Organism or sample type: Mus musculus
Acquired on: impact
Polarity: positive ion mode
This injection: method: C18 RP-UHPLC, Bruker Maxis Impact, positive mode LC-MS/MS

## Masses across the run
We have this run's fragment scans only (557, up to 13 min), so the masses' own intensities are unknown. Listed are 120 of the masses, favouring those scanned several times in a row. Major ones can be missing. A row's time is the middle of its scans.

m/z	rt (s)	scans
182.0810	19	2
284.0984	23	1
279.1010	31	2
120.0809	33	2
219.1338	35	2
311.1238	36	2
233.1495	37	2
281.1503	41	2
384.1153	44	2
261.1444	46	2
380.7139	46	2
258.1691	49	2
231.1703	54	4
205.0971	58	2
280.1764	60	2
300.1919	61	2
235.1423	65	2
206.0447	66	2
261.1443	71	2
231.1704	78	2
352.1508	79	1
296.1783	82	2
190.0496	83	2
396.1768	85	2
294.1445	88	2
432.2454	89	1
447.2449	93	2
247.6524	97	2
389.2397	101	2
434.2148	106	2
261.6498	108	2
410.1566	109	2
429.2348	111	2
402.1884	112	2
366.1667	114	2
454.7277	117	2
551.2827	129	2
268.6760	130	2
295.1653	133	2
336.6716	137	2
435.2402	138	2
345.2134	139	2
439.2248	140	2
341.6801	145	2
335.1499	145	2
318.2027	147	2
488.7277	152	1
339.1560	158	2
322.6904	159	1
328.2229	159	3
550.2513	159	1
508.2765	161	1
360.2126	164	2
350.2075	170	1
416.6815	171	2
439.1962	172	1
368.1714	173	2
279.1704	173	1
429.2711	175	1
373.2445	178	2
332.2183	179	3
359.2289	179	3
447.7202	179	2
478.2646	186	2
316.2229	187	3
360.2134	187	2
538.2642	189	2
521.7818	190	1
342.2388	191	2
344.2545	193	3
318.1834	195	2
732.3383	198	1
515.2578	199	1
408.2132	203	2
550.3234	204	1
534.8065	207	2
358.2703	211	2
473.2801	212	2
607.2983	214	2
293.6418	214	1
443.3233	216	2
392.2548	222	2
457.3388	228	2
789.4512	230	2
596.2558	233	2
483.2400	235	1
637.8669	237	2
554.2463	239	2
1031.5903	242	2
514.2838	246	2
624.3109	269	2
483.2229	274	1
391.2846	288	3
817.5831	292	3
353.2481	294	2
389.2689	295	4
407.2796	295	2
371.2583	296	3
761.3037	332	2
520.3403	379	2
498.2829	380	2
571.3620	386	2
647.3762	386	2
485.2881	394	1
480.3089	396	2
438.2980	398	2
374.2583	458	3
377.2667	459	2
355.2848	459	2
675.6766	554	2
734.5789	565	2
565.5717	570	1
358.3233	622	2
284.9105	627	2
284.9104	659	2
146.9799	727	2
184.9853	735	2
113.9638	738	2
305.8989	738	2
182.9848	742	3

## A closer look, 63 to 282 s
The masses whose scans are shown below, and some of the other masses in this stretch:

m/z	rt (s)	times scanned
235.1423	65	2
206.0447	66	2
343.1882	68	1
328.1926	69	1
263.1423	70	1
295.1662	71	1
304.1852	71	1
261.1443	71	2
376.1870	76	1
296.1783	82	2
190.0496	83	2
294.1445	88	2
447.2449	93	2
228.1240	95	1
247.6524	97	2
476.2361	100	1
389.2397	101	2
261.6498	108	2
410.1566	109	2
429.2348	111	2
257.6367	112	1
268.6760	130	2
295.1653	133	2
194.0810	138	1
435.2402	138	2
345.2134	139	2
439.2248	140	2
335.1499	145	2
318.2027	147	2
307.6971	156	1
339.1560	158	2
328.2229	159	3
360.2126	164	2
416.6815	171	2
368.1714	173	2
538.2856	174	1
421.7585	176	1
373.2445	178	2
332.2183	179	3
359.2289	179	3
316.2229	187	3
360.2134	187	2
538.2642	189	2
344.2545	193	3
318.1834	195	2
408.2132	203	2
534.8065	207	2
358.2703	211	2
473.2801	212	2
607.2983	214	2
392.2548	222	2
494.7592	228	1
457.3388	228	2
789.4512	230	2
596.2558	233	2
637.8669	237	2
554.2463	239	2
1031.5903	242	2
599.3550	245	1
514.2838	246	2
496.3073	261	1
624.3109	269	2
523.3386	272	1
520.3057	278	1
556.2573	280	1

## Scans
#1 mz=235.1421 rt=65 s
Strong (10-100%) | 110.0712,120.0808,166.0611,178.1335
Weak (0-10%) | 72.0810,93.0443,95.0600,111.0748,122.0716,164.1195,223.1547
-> Small ions: 95.0600 C5H7N2+, 93.0443 C5H5N2+, 72.0810 C4H10N+. No formula scored well. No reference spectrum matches.

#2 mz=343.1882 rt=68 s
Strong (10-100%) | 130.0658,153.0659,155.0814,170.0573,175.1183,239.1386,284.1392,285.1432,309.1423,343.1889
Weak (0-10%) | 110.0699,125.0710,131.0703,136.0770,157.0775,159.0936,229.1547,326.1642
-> Fragments: 284.1392 C16H18N3O2+, 155.0814 C7H11N2O2+, 153.0659 C7H9N2O2+, 130.0658 C9H8N+. [M+H]+ of C17H22N6O2; a weak lead is NC(N)=NCCCC1NC(=O)C(Cc2c[nH]c3ccccc23)NC1=O or something close to it. Class: Indoles and derivatives.

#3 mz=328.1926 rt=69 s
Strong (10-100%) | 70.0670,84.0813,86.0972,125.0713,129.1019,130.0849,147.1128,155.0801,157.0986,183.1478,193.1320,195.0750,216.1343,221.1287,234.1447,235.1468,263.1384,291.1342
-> Small ions: 125.0713 C6H9N2O+, 84.0813 C5H10N+. No formula scored well. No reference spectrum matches.

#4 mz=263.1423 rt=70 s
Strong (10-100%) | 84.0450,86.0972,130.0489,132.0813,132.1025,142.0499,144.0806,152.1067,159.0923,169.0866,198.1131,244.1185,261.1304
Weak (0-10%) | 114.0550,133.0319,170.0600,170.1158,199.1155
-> C11H23N2O3S+; most likely C11H22N2O3S as [M+H]+. No structure assigned. Class: Carboxylic acids and derivatives. A better scan would help confirm this.
Ranked candidates for C11H22N2O3S [M+H]+: CCCCC(N)C(=O)NC(CCSC)C(=O)O 0.04; Leu-met, CSCCC(NC(=O)C(N)CC(C)C)C(=O)O 0.03; H-Ile-Met-OH, CCC(C)C(N)C(=O)NC(CCSC)C(=O)O 0.03; something else 0.90

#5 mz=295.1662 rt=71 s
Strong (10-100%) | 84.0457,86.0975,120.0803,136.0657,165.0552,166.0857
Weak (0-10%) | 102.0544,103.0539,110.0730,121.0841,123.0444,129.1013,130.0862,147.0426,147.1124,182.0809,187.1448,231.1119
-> Assigned product ions: 182.0809 C9H12NO3+, 166.0857 C9H12NO2+, 165.0552 C9H9O3+, 130.0862 C6H12NO2+, 123.0444 C7H7O2+, 103.0539 C8H7+. C15H23N2O4+; most likely C15H22N2O4 as [M+H]+. No structure assigned.
Ranked candidates for C15H22N2O4 [M+H]+: H-Leu-Tyr-OH, CC(C)CC(N)C(=O)NC(Cc1ccc(O)cc1)C(=O)O 0.12; Ile-Tyr, CCC(C)C(N)C(=O)NC(Cc1ccc(O)cc1)C(=O)O 0.03; something else 0.85

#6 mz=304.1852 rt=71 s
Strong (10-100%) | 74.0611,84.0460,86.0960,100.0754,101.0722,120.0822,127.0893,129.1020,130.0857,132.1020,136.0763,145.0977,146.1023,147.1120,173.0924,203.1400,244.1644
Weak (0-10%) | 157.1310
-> Precursor loses C2H4O2 to 244.1644. C13H26N3O5+; most likely C13H25N3O5 as [M+H]+. No structure assigned.
Ranked candidates for C13H25N3O5 [M+H]+: Thr-Ala-Leu, CC(C)CC(NC(=O)C(C)NC(=O)C(N)C(C)O)C(=O)O 0.10; Thr-Ala-Ile, CCC(C)C(NC(=O)C(C)NC(=O)C(N)C(C)O)C(=O)O 0.10; something else 0.80

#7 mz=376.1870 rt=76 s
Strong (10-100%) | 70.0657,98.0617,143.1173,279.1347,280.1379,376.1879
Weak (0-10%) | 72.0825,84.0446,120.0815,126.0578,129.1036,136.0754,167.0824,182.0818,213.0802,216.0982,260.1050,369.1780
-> Assigned product ions: 279.1347 C14H19N2O4+, 216.0982 C8H14N3O4+, 143.1173 C7H15N2O+, 136.0754 C8H10NO+, 84.0446 C4H6NO+, 70.0657 C4H8N+. C19H26N3O5+; most likely C19H25N3O5 as [M+H]+. No structure assigned.
Ranked candidates for C19H25N3O5 [M+H]+: Pro-Pro-Tyr, O=C(O)C(Cc1ccc(O)cc1)NC(=O)C1CCCN1C(=O)C1CCCN1 0.29; O=C(O)C(Cc1ccccc1)NC(=O)C1CC(O)CN1C(=O)C1CCCN1 (in silico) 0.03; O=C(O)C(Cc1ccccc1)NC(=O)C1C(O)CCN1C(=O)C1CCCN1 (in silico) 0.03; O=C(O)C(Cc1ccccc1O)NC(=O)C1CCCN1C(=O)C1CCCN1 (in silico) 0.03; something else 0.62

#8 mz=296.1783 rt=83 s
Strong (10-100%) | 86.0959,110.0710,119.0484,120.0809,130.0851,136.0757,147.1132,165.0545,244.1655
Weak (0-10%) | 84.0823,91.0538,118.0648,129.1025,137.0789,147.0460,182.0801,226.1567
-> Small ions: 136.0757 C8H10NO+, 110.0710 C5H8N3+, 91.0538 C7H7+, 86.0959 C5H12N+. No formula scored well. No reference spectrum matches.

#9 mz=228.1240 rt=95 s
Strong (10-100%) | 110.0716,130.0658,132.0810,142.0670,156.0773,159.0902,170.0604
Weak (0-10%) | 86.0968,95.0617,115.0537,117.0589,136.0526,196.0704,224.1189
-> Small ions: 110.0716 C5H8N3+, 86.0968 C5H12N+. No formula scored well. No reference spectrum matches.

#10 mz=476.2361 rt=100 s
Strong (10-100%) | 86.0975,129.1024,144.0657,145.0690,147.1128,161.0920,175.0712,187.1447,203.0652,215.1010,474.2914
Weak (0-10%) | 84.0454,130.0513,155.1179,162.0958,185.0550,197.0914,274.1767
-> Small ions: 161.0920 C6H13N2O3+, 155.1179 C8H15N2O+, 147.1128 C6H15N2O2+, 144.0657 C6H10NO3+. No formula scored well. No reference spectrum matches.

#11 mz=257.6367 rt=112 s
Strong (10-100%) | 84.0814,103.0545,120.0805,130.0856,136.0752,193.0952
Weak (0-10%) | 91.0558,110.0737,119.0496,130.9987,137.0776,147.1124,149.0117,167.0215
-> No formula scored well. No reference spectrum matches.

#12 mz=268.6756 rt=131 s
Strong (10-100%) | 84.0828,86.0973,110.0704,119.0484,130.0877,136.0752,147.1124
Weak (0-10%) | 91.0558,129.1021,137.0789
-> No formula scored well. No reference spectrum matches.

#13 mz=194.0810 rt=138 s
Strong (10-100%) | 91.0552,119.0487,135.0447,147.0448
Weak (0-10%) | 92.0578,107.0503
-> Precursor loses C2H5NO2 to 119.0487. Best ion formula, uncertain: C10H12NO3+. This spectrum alone may not be enough to confirm it.

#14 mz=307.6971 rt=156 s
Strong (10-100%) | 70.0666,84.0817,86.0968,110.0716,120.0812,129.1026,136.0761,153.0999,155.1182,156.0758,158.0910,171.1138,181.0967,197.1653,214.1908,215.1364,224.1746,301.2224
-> Small ions: 86.0968 C5H12N+. No formula scored well. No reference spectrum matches.

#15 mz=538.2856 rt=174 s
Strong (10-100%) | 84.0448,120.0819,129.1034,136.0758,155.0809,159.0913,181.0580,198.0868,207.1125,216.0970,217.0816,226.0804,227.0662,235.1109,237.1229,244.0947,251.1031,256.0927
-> Small ions: 159.0913 C10H11N2+, 136.0758 C8H10NO+, 84.0448 C4H6NO+. No formula scored well. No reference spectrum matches.

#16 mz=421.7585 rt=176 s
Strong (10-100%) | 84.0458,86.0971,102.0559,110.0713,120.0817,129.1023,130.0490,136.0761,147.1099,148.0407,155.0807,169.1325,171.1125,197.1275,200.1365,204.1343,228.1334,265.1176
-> Small ions: 136.0761 C8H10NO+, 110.0713 C5H8N3+. No formula scored well. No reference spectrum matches.

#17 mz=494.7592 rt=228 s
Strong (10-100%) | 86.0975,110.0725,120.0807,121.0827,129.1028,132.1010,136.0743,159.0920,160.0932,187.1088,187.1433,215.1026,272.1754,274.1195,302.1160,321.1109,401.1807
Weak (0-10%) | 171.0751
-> Small ions: 159.0920 C10H11N2+. No formula scored well. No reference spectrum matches.

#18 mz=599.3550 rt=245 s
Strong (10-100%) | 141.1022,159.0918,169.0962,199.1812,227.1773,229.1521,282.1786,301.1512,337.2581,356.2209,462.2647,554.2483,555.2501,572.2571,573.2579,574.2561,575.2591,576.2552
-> Ion formula C31H47N6O6+; adduct and structure open. A better scan would help confirm this.

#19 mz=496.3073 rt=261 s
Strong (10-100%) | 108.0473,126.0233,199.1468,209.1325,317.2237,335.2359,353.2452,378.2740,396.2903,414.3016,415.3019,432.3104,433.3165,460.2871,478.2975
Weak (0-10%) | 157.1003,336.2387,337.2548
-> Precursor loses H2O to 478.2975, 2 H2O to 460.2871. No formula scored well. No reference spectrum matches.

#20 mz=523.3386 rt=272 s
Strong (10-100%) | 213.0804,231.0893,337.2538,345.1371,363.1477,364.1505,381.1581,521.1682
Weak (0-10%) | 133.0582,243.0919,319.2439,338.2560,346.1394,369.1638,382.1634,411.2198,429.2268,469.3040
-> Ion formula C28H47N2O7+; adduct and structure open. A better scan would help confirm this. Some main peaks are unassigned, so the spectrum may be mixed.

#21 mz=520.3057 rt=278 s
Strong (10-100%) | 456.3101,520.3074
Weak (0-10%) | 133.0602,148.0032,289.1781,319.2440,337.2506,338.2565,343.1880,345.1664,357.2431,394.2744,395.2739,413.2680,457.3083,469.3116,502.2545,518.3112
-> Best ion formula, uncertain: C27H47NNaO5S+. Another ion of the same compound would help confirm this.

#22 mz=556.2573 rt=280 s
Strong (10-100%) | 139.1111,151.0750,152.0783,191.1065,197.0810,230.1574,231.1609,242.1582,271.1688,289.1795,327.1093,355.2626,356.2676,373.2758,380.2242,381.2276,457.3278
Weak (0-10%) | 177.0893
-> Precursor loses C6H8O6 to 380.2242. Assigned product ions: 380.2242 C21H34NO3S+, 230.1574 C12H24NOS+, 191.1065 C12H15O2+, 151.0750 C9H11O2+. C27H42NO9S+; most likely C27H41NO9S as [M+H]+. No structure assigned.
Ranked candidates for C27H41NO9S [M+H]+: CSCCNC(=O)C(C)CCCC1(C)CCc2cc(OC3OC(C(=O)O)C(O)C(O)C3O)c(C)c(C)c2O1 (in silico) 0.17; something else 0.83

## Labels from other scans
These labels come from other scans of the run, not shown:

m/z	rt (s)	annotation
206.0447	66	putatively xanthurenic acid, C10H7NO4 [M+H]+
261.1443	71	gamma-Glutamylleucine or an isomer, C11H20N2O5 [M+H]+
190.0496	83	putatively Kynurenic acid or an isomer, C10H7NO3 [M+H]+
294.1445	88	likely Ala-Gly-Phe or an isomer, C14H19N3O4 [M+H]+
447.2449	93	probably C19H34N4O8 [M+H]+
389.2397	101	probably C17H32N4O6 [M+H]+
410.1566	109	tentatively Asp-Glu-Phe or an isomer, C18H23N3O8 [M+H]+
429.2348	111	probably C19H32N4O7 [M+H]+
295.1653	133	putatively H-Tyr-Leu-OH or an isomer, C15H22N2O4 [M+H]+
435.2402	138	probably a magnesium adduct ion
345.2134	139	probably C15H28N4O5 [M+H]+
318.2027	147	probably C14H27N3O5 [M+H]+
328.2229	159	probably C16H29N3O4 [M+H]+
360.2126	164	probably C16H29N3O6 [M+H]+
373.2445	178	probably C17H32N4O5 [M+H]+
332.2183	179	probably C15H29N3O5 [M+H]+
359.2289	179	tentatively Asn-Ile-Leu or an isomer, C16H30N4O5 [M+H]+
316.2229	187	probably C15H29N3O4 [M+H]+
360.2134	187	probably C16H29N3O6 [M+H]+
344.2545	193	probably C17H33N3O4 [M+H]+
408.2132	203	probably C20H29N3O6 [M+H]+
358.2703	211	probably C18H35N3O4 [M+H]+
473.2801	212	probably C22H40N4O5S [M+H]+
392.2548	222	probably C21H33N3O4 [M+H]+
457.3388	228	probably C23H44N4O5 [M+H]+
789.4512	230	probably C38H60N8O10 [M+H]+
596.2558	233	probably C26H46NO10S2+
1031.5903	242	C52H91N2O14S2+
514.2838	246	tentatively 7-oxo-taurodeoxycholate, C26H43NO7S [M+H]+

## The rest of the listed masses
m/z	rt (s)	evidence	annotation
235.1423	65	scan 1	not assigned
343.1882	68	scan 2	tentatively NC(N)=NCCCC1NC(=O)C(Cc2c[nH]c3ccccc23)NC1=O or an isomer, C17H22N6O2 [M+H]+
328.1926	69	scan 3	not assigned
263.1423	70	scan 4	probably C11H22N2O3S [M+H]+
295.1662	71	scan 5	probably C15H22N2O4 [M+H]+
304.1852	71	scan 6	probably C13H25N3O5 [M+H]+
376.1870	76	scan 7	probably C19H25N3O5 [M+H]+
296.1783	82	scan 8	not assigned
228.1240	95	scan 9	not assigned
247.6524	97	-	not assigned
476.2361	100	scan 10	not assigned
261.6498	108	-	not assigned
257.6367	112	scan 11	not assigned
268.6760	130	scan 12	not assigned
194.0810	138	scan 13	tentatively C10H12NO3+
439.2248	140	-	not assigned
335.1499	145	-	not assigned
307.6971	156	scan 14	not assigned
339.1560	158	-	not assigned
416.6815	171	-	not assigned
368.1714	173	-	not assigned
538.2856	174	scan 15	not assigned
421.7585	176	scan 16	not assigned
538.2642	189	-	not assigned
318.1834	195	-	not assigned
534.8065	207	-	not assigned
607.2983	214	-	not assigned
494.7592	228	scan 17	not assigned
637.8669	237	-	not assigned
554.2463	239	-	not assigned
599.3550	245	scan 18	probably C31H47N6O6+
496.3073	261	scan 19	not assigned
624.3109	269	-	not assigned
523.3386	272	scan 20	probably C28H47N2O7+ (the spectrum may be mixed)
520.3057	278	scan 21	tentatively C27H47NNaO5S+
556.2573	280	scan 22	probably C27H41NO9S [M+H]+